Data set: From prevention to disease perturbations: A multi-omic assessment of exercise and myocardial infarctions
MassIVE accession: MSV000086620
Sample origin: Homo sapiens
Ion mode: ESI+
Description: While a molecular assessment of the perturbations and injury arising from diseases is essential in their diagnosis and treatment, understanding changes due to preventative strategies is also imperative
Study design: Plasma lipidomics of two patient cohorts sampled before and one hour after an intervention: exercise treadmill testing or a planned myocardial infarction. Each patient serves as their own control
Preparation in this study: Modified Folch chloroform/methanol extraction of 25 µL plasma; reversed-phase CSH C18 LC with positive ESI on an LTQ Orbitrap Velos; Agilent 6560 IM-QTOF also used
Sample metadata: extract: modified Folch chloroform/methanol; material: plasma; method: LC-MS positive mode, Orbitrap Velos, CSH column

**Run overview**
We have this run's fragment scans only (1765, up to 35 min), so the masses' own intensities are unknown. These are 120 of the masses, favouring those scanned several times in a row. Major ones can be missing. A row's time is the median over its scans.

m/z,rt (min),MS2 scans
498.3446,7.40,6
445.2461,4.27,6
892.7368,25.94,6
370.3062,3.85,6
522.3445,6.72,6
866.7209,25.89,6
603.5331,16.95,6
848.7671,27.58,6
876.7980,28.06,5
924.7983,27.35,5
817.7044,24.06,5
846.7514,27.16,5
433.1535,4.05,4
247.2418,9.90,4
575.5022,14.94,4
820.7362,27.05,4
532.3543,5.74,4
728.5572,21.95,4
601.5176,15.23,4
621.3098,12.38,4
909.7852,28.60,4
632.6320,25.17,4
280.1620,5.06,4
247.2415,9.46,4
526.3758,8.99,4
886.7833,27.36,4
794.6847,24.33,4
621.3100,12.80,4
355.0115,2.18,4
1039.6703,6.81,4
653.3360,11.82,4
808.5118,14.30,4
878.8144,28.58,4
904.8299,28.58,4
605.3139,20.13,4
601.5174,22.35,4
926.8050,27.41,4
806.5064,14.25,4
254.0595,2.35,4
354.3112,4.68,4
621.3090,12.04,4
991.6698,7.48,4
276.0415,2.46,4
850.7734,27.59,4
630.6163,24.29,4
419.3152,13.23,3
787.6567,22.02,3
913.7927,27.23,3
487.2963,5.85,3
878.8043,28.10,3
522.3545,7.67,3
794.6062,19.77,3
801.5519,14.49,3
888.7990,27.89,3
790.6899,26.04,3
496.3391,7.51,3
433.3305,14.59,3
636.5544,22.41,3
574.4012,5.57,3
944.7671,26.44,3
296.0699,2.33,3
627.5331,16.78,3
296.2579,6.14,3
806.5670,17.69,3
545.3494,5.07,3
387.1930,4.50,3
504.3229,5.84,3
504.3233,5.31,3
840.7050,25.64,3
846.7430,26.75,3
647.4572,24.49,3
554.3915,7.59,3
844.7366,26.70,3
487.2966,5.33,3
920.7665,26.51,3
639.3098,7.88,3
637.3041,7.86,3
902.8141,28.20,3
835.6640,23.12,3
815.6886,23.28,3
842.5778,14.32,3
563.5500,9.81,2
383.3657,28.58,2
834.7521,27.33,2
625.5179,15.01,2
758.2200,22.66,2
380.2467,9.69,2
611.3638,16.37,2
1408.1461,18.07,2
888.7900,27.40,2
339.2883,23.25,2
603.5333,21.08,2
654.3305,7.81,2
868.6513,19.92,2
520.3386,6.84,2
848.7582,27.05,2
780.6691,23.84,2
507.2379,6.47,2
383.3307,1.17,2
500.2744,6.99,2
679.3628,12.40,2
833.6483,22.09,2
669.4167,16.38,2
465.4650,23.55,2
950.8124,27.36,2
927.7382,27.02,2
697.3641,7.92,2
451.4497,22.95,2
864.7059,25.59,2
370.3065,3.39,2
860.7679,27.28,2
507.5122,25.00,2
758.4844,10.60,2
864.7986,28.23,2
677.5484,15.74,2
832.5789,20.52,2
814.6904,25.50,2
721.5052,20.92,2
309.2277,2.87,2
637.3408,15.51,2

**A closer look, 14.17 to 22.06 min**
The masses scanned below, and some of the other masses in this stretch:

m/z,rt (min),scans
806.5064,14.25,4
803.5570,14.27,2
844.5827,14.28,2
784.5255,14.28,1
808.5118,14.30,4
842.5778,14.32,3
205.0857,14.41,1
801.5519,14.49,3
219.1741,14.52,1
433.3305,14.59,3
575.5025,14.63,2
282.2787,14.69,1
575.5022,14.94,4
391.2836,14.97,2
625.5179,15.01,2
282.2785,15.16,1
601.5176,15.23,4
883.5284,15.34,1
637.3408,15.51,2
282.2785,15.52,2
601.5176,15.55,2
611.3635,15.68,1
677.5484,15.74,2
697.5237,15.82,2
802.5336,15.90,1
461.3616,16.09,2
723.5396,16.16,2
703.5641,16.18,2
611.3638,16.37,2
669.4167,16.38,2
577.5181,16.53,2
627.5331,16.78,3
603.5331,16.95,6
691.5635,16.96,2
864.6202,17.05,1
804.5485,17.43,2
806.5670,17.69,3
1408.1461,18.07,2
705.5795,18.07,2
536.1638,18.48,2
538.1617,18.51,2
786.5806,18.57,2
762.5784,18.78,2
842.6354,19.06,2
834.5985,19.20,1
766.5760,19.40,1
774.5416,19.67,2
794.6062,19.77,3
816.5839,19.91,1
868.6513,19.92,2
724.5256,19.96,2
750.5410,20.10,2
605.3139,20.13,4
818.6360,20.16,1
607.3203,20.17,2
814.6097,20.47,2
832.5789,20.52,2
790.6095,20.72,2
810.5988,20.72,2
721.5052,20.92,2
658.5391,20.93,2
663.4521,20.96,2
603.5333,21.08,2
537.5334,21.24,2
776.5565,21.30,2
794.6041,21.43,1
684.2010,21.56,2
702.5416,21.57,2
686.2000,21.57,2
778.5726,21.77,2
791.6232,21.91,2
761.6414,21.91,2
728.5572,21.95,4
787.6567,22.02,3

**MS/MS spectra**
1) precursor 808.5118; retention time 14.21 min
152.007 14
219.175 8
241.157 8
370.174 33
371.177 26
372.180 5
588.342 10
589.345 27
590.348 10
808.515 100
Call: Tentative composition C48H69N3NaO6+. The selected precursor is its M+2 isotope peak. Confidence 0.61.

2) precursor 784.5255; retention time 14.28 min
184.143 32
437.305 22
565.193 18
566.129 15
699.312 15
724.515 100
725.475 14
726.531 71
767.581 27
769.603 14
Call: Likely formula C48H69N3O6 ([M+H]+, ion C48H70N3O6+). Confidence 0.75. Likely class: Benzene and substituted derivatives. This ion alone may not settle the call.
Annotated peaks:
  437.305: C29H41O3+
  724.515: C47H68N2O4+•
  725.475: C47H65O6+
  726.531: C47H70N2O4+•

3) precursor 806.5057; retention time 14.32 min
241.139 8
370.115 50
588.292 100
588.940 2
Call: Appears at about the same time as scan 2, and together they fit one molecule, C48H69N3O6, as [M+H]+ there and [M+Na]+ here. The ion is then C48H69N3NaO6+.

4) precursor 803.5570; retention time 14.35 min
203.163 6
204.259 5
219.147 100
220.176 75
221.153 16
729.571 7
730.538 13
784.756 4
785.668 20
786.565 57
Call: Tentative composition C48H73N4O6+. The selected precursor is its M+2 isotope peak.

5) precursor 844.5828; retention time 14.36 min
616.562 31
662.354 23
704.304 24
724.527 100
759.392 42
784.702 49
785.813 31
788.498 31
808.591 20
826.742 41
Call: Likely the lipid PE 44:8 (C49H82NO8P, [M+H]+).

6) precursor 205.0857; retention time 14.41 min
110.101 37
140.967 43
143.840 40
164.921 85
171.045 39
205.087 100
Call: Tentative composition C12H13O3+. A better scan would help confirm this.

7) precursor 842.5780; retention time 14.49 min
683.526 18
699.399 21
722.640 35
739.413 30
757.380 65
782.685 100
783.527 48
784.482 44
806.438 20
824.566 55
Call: Tentative composition C50H76N5O6+. This ion alone may not settle the call.

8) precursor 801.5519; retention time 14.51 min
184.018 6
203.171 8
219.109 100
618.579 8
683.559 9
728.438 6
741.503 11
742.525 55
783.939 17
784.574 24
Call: Tentatively Irganox 3114, CC(C)(C)c1cc(Cn2c(=O)n(Cc3cc(C(C)(C)C)c(O)c(C(C)(C)C)c3)c(=O)n(Cc3cc(C(C)(C)C)c(O)c(C(C)(C)C)c3)c2=O)cc(C(C)(C)C)c1O or a related isomer (C48H69N3O6, [M+NH4]+). A better scan would help confirm this. Confidence 0.67.
Annotated peaks:
  219.109: C7H15N4O4+
  741.503: C46H67N3O5+•
  742.525: C47H70N2O5+•
Possible structures for C48H69N3O6 [M+NH4]+ (probability):
  0.28 Irganox 3114, CC(C)(C)c1cc(Cn2c(=O)n(Cc3cc(C(C)(C)C)c(O)c(C(C)(C)C)c3)c(=O)n(Cc3cc(C(C)(C)C)c(O)c(C(C)(C)C)c3)c2=O)cc(C(C)(C)C)c1O
  0.72 none of these

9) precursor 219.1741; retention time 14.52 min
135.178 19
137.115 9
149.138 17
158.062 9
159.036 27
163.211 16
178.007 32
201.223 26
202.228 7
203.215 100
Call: Tentative composition C15H23O+. A better scan would help confirm this. Some main peaks are unassigned, so the spectrum may be mixed.

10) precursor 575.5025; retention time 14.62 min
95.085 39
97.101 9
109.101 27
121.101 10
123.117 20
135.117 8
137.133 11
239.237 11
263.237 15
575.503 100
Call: The ion is C37H67O4+. Confidence 0.99.
Annotated peaks:
  95.085: C7H11+
  97.101: C7H13+
  109.101: C8H13+
  121.101: C9H13+
  123.117: C9H15+
  135.117: C10H15+
  137.133: C10H17+
  239.237: C16H31O+
  263.237: C18H31O+
  575.503: precursor

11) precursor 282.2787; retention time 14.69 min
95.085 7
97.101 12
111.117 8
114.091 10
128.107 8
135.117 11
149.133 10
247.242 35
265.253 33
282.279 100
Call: Tentatively the lipid FA 18:1 amide (C18H35NO, [M+H]+). Confidence 0.61.
Annotated peaks:
  95.085: C7H11+
  97.101: C7H13+
  111.117: C8H15+
  114.091: C6H12NO+
  128.107: C7H14NO+
  135.117: C10H15+
  149.133: C11H17+
  247.242: C18H31+
  265.253: C18H33O+
  282.279: precursor

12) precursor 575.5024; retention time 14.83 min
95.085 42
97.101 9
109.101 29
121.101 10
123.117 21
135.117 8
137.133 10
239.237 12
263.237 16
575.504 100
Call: The ion is C37H67O4+. Confidence 0.99. Likely class: Glycerolipids.
Annotated peaks:
  95.085: C7H11+
  97.101: C7H13+
  109.101: C8H13+
  121.101: C9H13+
  123.117: C9H15+
  135.117: C10H15+
  137.133: C10H17+
  239.237: C16H31O+
  263.237: C18H31O+
  575.504: precursor

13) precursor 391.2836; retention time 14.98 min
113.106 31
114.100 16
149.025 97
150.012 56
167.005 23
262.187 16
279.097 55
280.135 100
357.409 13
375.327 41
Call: Tentative composition C24H39O4+. Some main peaks are unassigned, so the spectrum may be mixed.

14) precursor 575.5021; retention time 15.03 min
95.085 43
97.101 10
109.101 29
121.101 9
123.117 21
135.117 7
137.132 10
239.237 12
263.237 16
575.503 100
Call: The ion is C37H67O4+. Confidence 0.99. Likely class: Glycerolipids.
Annotated peaks:
  95.085: C7H11+
  97.101: C7H13+
  109.101: C8H13+
  121.101: C9H13+
  123.117: C9H15+
  135.117: C10H15+
  137.132: C10H17+
  239.237: C16H31O+
  263.237: C18H31O+
  575.503: precursor

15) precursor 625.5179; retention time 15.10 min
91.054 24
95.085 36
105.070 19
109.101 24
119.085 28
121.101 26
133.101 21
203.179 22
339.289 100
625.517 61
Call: Likely formula C41H70O5 ([M+H-H2O]+, ion C41H69O4+). Confidence 0.98. Likely class: Glycerolipids.
Annotated peaks:
  91.054: C7H7+
  95.085: C7H11+
  105.070: C8H9+
  109.101: C8H13+
  119.085: C9H11+
  121.101: C9H13+
  133.101: C10H13+
  203.179: C15H23+
  339.289: C21H39O3+
  625.517: precursor

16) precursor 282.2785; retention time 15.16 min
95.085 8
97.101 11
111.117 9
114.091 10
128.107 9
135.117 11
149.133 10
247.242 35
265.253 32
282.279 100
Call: Lipid FA 18:1 amide (C18H35NO, [M+H]+), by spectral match.
Annotated peaks:
  95.085: C7H11+
  97.101: C7H13+
  111.117: C8H15+
  114.091: C6H12NO+
  128.107: C7H14NO+
  135.117: C10H15+
  149.133: C11H17+
  247.242: C18H31+
  265.253: C18H33O+
  282.279: precursor

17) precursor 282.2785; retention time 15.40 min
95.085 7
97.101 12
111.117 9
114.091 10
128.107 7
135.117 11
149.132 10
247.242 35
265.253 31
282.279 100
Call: FA 18:1 amide, C18H35NO, [M+H]+ (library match). Belongs to fatty acid amide.
Annotated peaks:
  95.085: C7H11+
  97.101: C7H13+
  111.117: C8H15+
  114.091: C6H12NO+
  128.107: C7H14NO+
  135.117: C10H15+
  149.132: C11H17+
  247.242: C18H31+
  265.253: C18H33O+
  282.279: precursor

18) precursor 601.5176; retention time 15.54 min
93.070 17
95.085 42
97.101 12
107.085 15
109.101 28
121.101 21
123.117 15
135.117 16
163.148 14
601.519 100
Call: Likely formula C39H70O5 ([M+H-H2O]+, ion C39H69O4+). Confidence 0.96.
Annotated peaks:
  93.070: C7H9+
  95.085: C7H11+
  97.101: C7H13+
  107.085: C8H11+
  109.101: C8H13+
  121.101: C9H13+
  123.117: C9H15+
  135.117: C10H15+
  163.148: C12H19+
  601.519: precursor

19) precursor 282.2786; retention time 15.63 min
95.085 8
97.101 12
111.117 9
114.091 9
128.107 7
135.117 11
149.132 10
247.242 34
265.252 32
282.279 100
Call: C18H35NO, seen as [M+H]+: FA 18:1 amide. Compound class: fatty acid amide.
Annotated peaks:
  95.085: C7H11+
  97.101: C7H13+
  111.117: C8H15+
  114.091: C6H12NO+
  128.107: C7H14NO+
  135.117: C10H15+
  149.132: C11H17+
  247.242: C18H31+
  265.252: C18H33O+
  282.279: precursor

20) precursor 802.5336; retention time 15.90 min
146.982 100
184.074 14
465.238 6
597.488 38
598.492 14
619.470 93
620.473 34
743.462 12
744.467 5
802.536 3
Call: The ion is C44H78NNaO8P+. Confidence 0.92. Likely class: Glycerophospholipids.
Annotated peaks:
  146.982: C2H5NaO4P+
  743.462: C41H69NaO8P+
  802.536: precursor

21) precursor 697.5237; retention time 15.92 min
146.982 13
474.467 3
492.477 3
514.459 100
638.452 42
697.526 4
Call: Lipid SM 32:1;O2 (C37H75N2O6P, [M+Na]+); chains and positions are not fixed. Confidence 0.97.
Annotated peaks:
  146.982: C2H5NaO4P+
  638.452: C34H66NNaO6P+
  697.526: precursor

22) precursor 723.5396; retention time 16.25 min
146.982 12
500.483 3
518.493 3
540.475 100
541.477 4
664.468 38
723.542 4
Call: Tentatively the lipid SM 34:2;O2 (C39H77N2O6P, [M+Na]+). Confidence 0.54.
Annotated peaks:
  146.982: C2H5NaO4P+
  664.468: C36H68NNaO6P+
  723.542: precursor

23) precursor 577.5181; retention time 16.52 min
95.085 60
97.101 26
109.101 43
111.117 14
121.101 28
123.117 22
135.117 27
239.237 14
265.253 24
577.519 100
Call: The ion is C37H69O4+. Confidence 1.00. Likely class: Glycerolipids.
Annotated peaks:
  95.085: C7H11+
  97.101: C7H13+
  109.101: C8H13+
  111.117: C8H15+
  121.101: C9H13+
  123.117: C9H15+
  135.117: C10H15+
  239.237: C16H31O+
  265.253: C18H33O+
  577.519: precursor

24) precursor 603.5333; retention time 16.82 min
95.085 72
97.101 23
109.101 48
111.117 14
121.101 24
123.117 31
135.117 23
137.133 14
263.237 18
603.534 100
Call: Likely formula C39H72O5 ([M+H-H2O]+, ion C39H71O4+). Confidence 0.92.
Annotated peaks:
  95.085: C7H11+
  97.101: C7H13+
  109.101: C8H13+
  111.117: C8H15+
  121.101: C9H13+
  123.117: C9H15+
  135.117: C10H15+
  137.133: C10H17+
  263.237: C18H31O+
  603.534: precursor

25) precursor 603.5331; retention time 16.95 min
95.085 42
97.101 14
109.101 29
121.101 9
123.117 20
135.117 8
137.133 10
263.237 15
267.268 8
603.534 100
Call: Likely formula C39H72O5 ([M+H-H2O]+, ion C39H71O4+). Confidence 0.92. Likely class: Glycerolipids.
Annotated peaks:
  95.085: C7H11+
  97.101: C7H13+
  109.101: C8H13+
  121.101: C9H13+
  123.117: C9H15+
  135.117: C10H15+
  137.133: C10H17+
  263.237: C18H31O+
  267.268: C18H35O+
  603.534: precursor

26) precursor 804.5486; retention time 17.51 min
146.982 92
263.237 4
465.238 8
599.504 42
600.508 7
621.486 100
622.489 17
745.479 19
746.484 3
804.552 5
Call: Likely formula C44H80NO8P ([M+Na]+, ion C44H80NNaO8P+). Confidence 0.93. Likely class: Glycerophospholipids.
Annotated peaks:
  146.982: C2H5NaO4P+
  599.504: C39H67O4+
  745.479: C41H71NaO8P+
  804.552: precursor

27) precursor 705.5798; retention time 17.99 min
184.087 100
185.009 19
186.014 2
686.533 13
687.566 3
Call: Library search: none. Candidate ion formulas, none certain: C40H82O7P+, score 0.43.

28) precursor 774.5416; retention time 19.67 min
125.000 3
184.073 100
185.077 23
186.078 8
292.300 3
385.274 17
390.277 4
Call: The ion is C45H77NO7P+. Confidence 0.99. Likely class: Glycerophospholipids.
Annotated peaks:
  184.073: C5H15NO4P+
  385.274: C25H37O3+
  390.277: C20H41NO4P+

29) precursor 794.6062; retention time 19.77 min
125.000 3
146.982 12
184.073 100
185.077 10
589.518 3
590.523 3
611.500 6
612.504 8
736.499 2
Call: Likely formula C46H84NO7P ([M+H]+, ion C46H85NO7P+). Confidence 0.92.
Annotated peaks:
  184.073: C5H15NO4P+
  611.500: C33H72O7P+

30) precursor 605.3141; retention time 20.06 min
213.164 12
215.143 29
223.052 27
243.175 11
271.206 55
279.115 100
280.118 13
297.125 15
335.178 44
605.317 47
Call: Tentative: Bis (2,4-di-tert-butylphenyl) pentaerythritol diphosphite (C33H50O6P2, [M+H]+), CC(C)(C)c1cc(C(C)(C)C)ccc1OP1OCC2(CO1)COP(Oc1ccc(C(C)(C)C)cc1C(C)(C)C)OC2, or a close isomer.
Annotated peaks:
  213.164: C16H21+
  215.143: C15H19O+
  223.052: C11H12O3P+
  243.175: C17H23O+
  271.206: C19H27O+
  279.115: C15H20O3P+
  335.178: C19H28O3P+
  605.317: precursor

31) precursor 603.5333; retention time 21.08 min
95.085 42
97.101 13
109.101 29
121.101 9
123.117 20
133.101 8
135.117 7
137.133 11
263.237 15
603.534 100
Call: Likely formula C39H72O5 ([M+H-H2O]+, ion C39H71O4+). Confidence 0.92. Likely class: Glycerolipids.
Annotated peaks:
  95.085: C7H11+
  97.101: C7H13+
  109.101: C8H13+
  121.101: C9H13+
  123.117: C9H15+
  133.101: C10H13+
  135.117: C10H15+
  137.133: C10H17+
  263.237: C18H31O+
  603.534: precursor

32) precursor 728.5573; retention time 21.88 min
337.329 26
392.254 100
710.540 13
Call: Tentative composition C41H79NO7P+.

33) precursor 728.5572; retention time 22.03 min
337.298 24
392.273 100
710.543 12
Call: Tentative composition C41H79NO7P+. Confidence 0.83. Likely class: Glycerophospholipids. A better scan would help confirm this.

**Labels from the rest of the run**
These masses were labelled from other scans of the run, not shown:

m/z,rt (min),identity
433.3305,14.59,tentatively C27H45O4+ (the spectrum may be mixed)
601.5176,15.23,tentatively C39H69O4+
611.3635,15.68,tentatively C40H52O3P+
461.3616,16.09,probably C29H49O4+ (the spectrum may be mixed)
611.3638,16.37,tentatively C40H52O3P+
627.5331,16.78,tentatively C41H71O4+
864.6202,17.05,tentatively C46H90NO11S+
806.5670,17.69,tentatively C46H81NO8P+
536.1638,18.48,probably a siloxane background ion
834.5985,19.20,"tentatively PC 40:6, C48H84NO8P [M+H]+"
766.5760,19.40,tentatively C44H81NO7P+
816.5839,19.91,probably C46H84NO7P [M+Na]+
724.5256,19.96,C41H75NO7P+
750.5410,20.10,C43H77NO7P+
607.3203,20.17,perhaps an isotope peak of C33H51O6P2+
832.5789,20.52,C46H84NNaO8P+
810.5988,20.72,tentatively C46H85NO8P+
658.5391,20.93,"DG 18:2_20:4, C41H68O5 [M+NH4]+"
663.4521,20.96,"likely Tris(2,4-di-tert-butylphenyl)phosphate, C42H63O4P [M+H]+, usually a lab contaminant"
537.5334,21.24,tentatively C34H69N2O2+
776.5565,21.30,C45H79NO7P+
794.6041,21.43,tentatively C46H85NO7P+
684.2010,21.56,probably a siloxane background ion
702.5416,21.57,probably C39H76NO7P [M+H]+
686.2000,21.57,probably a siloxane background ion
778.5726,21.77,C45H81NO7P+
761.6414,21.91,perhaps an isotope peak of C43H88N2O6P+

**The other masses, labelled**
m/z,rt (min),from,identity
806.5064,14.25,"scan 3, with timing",probably [M+Na]+ of the molecule that gives 784.5255 (C48H69N3O6)
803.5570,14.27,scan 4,perhaps an isotope peak of C48H73N4O6+
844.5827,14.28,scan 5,"likely PE 44:8, C49H82NO8P [M+H]+"
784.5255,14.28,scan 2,probably C48H69N3O6 [M+H]+
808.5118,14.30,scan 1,perhaps an isotope peak of C48H69N3NaO6+
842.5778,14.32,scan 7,tentatively C50H76N5O6+
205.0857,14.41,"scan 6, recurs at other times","tentatively C12H13O3+ (perhaps background, or a peak's tail)"
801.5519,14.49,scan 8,"tentatively Irganox 3114 or an isomer, C48H69N3O6 [M+NH4]+, usually a lab contaminant"
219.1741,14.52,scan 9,tentatively C15H23O+ (the spectrum may be mixed)
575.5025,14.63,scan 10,C37H67O4+
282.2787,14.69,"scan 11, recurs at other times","tentatively FA 18:1 amide, C18H35NO [M+H]+, usually a lab contaminant (perhaps background, or a peak's tail)"
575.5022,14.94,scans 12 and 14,C37H67O4+
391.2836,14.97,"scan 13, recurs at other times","tentatively C24H39O4+ (the spectrum may be mixed) (perhaps background, or a peak's tail)"
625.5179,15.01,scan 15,probably C41H70O5 [M+H-H2O]+
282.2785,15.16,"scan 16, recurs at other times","putatively FA 18:1 amide, C18H35NO [M+H]+, usually a lab contaminant (perhaps background, or a peak's tail)"
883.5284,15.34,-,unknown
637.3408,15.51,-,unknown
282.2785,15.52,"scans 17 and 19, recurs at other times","putatively FA 18:1 amide, C18H35NO [M+H]+, usually a lab contaminant (perhaps background, or a peak's tail)"
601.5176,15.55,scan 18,probably C39H70O5 [M+H-H2O]+
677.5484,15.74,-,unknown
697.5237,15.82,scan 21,"SM 32:1;O2, C37H75N2O6P [M+Na]+"
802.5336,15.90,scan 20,C44H78NNaO8P+
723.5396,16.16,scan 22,"tentatively SM 34:2;O2, C39H77N2O6P [M+Na]+"
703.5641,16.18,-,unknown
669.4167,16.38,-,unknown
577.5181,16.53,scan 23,C37H69O4+
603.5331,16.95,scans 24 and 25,probably C39H72O5 [M+H-H2O]+
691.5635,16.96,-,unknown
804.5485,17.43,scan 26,probably C44H80NO8P [M+Na]+
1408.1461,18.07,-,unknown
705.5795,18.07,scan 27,unknown
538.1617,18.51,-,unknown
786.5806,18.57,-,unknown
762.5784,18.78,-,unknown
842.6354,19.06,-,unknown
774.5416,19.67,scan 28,C45H77NO7P+
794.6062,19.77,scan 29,probably C46H84NO7P [M+H]+
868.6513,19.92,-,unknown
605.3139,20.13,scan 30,"tentatively Bis (2,4-di-tert-butylphenyl) pentaerythritol diphosphite or an isomer, C33H50O6P2 [M+H]+, usually a lab contaminant"
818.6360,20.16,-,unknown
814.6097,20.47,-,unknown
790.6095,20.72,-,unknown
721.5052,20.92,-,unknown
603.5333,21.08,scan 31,probably C39H72O5 [M+H-H2O]+
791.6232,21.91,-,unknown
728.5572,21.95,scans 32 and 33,tentatively C41H79NO7P+
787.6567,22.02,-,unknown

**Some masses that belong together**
- At 14.28 min, 2 masses probably come from one molecule, C48H69N3O6: 784.5255 [M+H]+ and 806.5064 [M+Na]+.